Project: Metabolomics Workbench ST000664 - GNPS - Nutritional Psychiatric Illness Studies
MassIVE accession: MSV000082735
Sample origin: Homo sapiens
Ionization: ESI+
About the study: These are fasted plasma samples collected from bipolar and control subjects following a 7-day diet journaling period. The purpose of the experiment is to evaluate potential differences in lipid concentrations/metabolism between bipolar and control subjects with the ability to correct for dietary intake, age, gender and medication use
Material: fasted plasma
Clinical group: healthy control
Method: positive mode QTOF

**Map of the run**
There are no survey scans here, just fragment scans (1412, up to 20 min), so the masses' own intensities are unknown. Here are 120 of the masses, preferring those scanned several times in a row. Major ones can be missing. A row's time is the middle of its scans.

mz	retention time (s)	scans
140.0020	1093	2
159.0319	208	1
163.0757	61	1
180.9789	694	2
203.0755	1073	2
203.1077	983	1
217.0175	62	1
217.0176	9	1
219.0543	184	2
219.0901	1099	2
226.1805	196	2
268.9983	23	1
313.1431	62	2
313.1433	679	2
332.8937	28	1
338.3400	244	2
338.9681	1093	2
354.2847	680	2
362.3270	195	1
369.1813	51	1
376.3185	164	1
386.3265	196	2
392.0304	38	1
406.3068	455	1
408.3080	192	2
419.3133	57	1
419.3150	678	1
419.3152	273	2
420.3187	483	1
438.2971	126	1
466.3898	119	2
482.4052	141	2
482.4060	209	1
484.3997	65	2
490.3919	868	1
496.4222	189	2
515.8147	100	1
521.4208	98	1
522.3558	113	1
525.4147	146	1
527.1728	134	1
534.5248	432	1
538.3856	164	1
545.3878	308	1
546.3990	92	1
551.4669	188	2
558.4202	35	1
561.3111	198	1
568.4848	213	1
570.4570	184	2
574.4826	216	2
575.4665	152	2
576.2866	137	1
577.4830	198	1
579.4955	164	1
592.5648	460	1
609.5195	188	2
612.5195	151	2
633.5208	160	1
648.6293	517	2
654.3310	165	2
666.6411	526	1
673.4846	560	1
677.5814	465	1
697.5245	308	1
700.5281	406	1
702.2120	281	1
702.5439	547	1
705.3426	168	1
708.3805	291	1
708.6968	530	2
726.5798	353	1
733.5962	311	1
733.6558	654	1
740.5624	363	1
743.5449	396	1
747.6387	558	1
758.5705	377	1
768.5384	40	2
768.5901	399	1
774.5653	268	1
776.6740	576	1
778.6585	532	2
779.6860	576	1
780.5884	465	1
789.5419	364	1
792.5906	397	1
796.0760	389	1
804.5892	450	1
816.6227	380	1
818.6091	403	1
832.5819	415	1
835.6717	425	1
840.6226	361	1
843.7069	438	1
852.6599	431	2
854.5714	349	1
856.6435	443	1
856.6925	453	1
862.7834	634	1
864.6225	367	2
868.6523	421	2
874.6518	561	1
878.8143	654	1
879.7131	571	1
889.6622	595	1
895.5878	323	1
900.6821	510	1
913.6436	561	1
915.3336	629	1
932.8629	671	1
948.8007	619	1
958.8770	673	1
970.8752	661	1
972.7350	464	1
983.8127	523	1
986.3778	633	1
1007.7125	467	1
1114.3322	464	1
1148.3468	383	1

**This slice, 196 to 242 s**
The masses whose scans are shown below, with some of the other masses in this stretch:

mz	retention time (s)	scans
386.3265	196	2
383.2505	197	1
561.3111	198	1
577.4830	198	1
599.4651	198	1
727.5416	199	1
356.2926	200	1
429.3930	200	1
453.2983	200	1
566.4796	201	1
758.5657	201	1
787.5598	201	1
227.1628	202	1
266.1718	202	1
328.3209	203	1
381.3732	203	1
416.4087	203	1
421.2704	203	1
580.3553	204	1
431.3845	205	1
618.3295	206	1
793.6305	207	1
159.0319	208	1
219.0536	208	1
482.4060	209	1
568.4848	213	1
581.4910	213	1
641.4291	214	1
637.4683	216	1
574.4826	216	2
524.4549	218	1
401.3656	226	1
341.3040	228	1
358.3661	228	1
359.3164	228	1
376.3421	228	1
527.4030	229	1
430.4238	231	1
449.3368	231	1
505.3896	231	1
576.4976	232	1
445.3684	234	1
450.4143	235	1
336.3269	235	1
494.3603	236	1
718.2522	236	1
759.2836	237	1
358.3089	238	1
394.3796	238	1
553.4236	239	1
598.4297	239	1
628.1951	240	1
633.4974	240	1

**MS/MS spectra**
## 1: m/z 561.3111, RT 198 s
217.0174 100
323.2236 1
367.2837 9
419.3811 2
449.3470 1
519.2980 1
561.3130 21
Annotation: Ranked ion formulas (unconfirmed): C28H51O7P2+, score 0.43; C28H49O9S+, score 0.11. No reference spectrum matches.

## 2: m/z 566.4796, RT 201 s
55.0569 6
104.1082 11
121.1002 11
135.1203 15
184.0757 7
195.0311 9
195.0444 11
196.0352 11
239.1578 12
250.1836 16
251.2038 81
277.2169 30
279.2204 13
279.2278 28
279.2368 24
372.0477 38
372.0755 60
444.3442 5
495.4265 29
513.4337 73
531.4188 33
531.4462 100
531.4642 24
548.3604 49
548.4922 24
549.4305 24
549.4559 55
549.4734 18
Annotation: Ion formula probably C34H64NO5+.

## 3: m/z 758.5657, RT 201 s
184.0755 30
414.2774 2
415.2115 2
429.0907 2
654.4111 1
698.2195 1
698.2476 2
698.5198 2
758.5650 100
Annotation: PC 34:2, C42H80NO8P, [M+H]+; phosphatidylcholine by its class-specific fragments. Only the total of carbons and double bonds is known.
Peak assignments: m/z 184.0755 C12H10NO+; m/z 758.5650 precursor

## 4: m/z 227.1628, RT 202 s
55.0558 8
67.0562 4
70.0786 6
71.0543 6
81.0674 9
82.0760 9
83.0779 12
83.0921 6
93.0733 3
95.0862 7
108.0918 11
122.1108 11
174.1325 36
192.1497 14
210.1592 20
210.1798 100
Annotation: Ion formula probably C13H23O3+. This scan alone may not settle the call. Some main peaks are unassigned, so the spectrum may be mixed.

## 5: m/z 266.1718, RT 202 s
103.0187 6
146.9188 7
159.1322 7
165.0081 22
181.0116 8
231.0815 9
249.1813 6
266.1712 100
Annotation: Composition C13H25NNaO3+; not identified further. This ion alone may not settle the call.

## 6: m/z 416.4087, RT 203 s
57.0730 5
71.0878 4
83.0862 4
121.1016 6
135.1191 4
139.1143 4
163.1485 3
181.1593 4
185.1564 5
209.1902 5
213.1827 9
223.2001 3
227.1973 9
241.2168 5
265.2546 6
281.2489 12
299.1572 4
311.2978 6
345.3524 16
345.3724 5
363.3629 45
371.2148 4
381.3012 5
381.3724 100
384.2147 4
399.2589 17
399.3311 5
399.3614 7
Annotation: C25H54NO3+; most likely C25H50O3 as [M+NH4]+. No structure assigned. Confidence 0.93. Likely class: Fatty Acyls.
Peak assignments: m/z 83.0862 C6H11+; m/z 121.1016 C9H13+; m/z 209.1902 C14H25O+; m/z 345.3524 C25H45+; m/z 363.3629 C25H47O+ (2 H2O + NH3 lost); m/z 381.3724 C25H49O2+ (H2O + NH3 lost)
Structure candidates for C25H50O3 [M+NH4]+, most likely first: 17-hydroxypentacosanoic acid, CCCCCCCCC(O)CCCCCCCCCCCCCCCC(=O)O (0.07); 13-hydroxypentacosanoic acid, CCCCCCCCCCCCC(O)CCCCCCCCCCCC(=O)O (in silico) (0.07); 16-hydroxypentacosanoic acid, CCCCCCCCCC(O)CCCCCCCCCCCCCCC(=O)O (0.06); 18-hydroxypentacosanoic acid, CCCCCCCC(O)CCCCCCCCCCCCCCCCC(=O)O (0.05); 15-Hydroxy-pentacosanoic acid, CCCCCCCCCCC(O)CCCCCCCCCCCCCC(=O)O (0.05); not listed (0.70)

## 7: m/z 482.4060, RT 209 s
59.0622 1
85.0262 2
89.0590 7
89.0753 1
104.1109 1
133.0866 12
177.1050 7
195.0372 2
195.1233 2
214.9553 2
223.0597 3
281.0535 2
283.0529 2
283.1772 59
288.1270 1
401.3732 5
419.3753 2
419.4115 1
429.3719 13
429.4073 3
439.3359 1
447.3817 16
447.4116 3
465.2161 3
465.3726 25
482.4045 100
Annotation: C25H56NO7+; most likely C25H52O7 as [M+NH4]+. No structure assigned. Confidence 0.93. Likely class: Organooxygen compounds.
Peak assignments: m/z 195.1233 C8H19O5+; m/z 283.1772 C12H27O7+ (C13H29N lost); m/z 482.4045 precursor
Structure candidates for C25H52O7 [M+NH4]+, most likely first: CCCCCCCCCCCCCOCCOCCOCCOCCOCCOCCO (0.20); CCCCCCCCCCCC(C)OCCOCCOCCOCCOCCOCCO (in silico) (0.05); not listed (0.75)

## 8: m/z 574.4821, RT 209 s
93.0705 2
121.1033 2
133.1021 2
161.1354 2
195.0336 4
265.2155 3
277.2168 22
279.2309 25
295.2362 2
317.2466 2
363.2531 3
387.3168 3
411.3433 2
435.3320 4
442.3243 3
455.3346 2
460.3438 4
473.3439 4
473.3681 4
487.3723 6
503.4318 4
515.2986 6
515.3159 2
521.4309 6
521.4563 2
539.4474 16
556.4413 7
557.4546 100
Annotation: Composition C36H64NO4+; not identified further. Confidence 0.99.
Peak assignments: m/z 277.2168 C18H29O2+; m/z 279.2309 C18H31O2+; m/z 539.4474 C36H59O3+ (H2O + NH3 lost); m/z 557.4546 C36H61O4+ (NH3 lost)

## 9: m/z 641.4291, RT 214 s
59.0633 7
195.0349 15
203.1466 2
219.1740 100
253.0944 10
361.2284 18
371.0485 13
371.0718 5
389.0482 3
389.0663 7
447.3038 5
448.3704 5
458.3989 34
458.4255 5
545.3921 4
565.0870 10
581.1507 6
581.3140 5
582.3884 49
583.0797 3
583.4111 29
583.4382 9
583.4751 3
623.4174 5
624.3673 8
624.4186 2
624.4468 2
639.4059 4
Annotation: Ranked ion formulas (unconfirmed): C34H62N2O7P+, score 0.16. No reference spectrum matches.

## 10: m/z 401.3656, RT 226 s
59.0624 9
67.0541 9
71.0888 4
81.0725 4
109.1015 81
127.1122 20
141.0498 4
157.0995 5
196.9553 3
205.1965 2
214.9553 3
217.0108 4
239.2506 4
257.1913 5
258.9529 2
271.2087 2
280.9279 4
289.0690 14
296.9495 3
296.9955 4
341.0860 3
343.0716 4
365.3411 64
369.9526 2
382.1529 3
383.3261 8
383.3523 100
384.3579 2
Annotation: C24H49O4+; most likely C24H48O4 as [M+H]+. No structure assigned. Confidence 0.96. Likely class: Fatty Acyls.
Peak assignments: m/z 67.0541 C5H7+; m/z 109.1015 C8H13+; m/z 127.1122 C8H15O+; m/z 365.3411 C24H45O2+ (2 H2O lost); m/z 383.3523 C24H47O3+ (H2O lost)

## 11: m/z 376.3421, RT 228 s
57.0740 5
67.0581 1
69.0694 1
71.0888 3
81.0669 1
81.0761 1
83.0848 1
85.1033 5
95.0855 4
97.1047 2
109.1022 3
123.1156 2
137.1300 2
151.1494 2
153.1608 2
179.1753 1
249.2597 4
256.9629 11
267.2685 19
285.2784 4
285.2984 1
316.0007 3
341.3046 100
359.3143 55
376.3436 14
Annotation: C21H46NO4+; most likely C21H42O4 as [M+NH4]+. No structure assigned. Confidence 0.99. Likely class: Glycerolipids.
Peak assignments: m/z 249.2597 C18H33+; m/z 267.2685 C18H35O+; m/z 285.2784 C18H37O2+ (C3H9NO2 lost); m/z 341.3046 C21H41O3+ (H2O + NH3 lost); m/z 359.3143 C21H43O4+ (NH3 lost); m/z 376.3436 precursor

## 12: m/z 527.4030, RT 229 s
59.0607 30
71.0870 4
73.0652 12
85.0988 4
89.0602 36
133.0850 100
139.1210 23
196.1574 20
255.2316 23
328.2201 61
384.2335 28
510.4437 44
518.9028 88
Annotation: Small ions: 89.0602 C4H9O2+, 59.0607 C2H7N2+. Formula: undetermined. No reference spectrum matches.

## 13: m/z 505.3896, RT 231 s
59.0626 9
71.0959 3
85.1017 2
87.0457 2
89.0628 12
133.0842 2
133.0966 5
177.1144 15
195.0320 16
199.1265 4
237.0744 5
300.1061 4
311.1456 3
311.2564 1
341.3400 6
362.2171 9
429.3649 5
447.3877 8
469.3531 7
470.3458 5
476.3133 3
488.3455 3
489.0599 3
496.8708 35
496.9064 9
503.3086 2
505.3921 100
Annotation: Small ions: 133.0966 C5H13N2O2+, 85.1017 C6H13+. Formula: undetermined. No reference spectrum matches.

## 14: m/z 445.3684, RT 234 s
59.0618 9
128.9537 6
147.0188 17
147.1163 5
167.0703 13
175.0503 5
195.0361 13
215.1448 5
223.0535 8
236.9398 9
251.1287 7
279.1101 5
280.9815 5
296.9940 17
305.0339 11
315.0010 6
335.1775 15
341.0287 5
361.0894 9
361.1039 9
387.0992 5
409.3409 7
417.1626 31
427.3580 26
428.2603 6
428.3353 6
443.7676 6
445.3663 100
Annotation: Composition C29H49O3+; not identified further. This scan alone may not settle the call.

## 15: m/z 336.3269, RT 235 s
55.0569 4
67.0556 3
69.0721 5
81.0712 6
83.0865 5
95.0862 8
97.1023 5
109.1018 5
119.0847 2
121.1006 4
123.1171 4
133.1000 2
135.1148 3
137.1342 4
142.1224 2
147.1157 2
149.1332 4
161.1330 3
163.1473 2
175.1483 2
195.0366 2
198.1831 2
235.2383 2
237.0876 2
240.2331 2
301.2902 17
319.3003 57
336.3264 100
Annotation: Composition C22H42NO+; not identified further. Confidence 0.99.
Peak assignments: m/z 67.0556 C5H7+; m/z 81.0712 C6H9+; m/z 83.0865 C6H11+; m/z 95.0862 C7H11+; m/z 97.1023 C7H13+; m/z 109.1018 C8H13+; m/z 121.1006 C9H13+; m/z 123.1171 C9H15+; m/z 149.1332 C11H17+ (C11H25NO lost); m/z 161.1330 C12H17+; m/z 175.1483 C13H19+; m/z 301.2902 C22H37+ (H2O + NH3 lost); m/z 319.3003 C22H39O+ (NH3 lost); m/z 336.3264 precursor

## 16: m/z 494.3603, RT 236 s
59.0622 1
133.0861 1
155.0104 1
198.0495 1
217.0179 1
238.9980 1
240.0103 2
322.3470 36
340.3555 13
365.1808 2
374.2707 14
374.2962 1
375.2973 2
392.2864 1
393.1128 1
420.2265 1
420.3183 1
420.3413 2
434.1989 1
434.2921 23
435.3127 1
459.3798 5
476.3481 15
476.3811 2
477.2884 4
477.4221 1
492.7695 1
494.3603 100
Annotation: Probably LPE O-20:1, C25H52NO6P, as [M+H]+. This scan alone may not settle the call. Confidence 0.78.
Peak assignments: m/z 322.3470 C22H44N+ (C3H9O6P lost); m/z 340.3555 C22H46NO+ (C3H7O5P lost); m/z 476.3481 C25H51NO5P+ (H2O lost); m/z 494.3603 precursor

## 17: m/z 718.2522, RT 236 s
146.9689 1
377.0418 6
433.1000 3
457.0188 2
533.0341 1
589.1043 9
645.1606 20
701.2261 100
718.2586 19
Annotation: Losses from the precursor: NH3 to 701.2261. Ranked ion formulas (unconfirmed): C26H44N3O20+, score 0.40. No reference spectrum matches.

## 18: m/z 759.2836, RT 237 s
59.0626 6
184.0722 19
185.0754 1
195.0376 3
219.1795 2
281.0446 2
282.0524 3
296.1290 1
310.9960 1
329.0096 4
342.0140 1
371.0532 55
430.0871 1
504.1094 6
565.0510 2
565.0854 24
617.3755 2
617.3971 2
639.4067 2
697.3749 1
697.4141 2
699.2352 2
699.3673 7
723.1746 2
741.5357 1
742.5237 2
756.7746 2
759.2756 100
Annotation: Ranked ion formulas (unconfirmed): C38H47O16+, score 0.33. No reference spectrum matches.

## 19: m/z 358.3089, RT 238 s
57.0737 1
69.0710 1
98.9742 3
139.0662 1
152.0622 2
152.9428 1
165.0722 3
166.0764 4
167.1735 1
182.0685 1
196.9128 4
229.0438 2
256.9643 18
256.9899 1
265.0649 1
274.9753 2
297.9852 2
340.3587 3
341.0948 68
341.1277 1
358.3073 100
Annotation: Composition C22H41NNaO+; not identified further. This ion alone may not settle the call.

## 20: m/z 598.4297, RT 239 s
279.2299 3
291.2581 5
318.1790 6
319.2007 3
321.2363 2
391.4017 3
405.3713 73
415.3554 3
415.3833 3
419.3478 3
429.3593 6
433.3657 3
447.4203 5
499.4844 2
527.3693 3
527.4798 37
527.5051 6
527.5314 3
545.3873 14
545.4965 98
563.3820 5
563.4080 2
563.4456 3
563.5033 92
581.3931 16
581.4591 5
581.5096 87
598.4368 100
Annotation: Ion formula probably C33H60NO8+. This scan alone may not settle the call. Some main peaks are unassigned, so the spectrum may be mixed.

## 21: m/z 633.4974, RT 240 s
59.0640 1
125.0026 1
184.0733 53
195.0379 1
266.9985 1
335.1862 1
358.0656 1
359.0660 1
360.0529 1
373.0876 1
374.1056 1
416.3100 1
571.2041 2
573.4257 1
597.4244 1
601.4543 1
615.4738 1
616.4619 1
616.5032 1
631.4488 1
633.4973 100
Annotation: Lipid: SM 29:1;O2 (C34H69N2O6P, [M+H]+). Sum composition; the individual chains are not resolved.
Peak assignments: m/z 184.0733 C5H15NO4P+; m/z 633.4973 precursor

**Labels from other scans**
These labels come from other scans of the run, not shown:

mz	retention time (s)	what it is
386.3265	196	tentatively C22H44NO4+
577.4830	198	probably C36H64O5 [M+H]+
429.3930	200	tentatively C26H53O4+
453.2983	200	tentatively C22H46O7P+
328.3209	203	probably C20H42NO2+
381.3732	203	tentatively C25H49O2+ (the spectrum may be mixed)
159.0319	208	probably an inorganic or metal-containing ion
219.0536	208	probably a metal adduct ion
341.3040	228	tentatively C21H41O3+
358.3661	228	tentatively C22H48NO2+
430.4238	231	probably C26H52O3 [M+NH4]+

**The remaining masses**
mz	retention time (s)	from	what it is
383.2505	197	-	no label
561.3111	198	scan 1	no label
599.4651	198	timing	probably [M+Na]+ of the molecule that gives 577.4830 (C36H64O5)
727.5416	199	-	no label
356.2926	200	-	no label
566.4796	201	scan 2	tentatively C34H64NO5+
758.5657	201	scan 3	PC 34:2, C42H80NO8P [M+H]+
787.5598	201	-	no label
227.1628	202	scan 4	tentatively C13H23O3+ (the spectrum may be mixed)
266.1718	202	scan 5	probably C13H25NNaO3+
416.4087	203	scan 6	probably C25H50O3 [M+NH4]+
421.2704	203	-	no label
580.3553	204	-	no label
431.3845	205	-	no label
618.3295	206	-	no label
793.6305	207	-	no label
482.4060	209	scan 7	probably C25H52O7 [M+NH4]+
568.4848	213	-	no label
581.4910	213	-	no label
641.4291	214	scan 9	no label
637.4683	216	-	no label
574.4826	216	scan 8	C36H64NO4+
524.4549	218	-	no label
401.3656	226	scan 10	probably C24H48O4 [M+H]+
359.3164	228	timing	probably [M+H]+ of the molecule that gives 376.3421 (C21H42O4)
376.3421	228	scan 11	probably C21H42O4 [M+NH4]+
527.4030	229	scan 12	no label
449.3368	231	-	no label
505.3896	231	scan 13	no label
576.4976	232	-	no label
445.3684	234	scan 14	probably C29H49O3+
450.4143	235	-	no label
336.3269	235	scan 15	C22H42NO+
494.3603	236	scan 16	likely LPE O-20:1, C25H52NO6P [M+H]+
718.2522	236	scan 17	no label
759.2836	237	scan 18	no label
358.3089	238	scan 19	probably C22H41NNaO+
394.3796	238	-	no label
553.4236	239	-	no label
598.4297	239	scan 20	tentatively C33H60NO8+ (the spectrum may be mixed)
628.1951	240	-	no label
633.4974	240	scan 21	SM 29:1;O2, C34H69N2O6P [M+H]+

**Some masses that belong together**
- At 198 s, 2 masses probably come from one molecule, C36H64O5: 577.4830 [M+H]+ and 599.4651 [M+Na]+.
- At 228 s, 2 masses probably come from one molecule, C21H42O4: 376.3421 [M+NH4]+ and 359.3164 [M+H]+.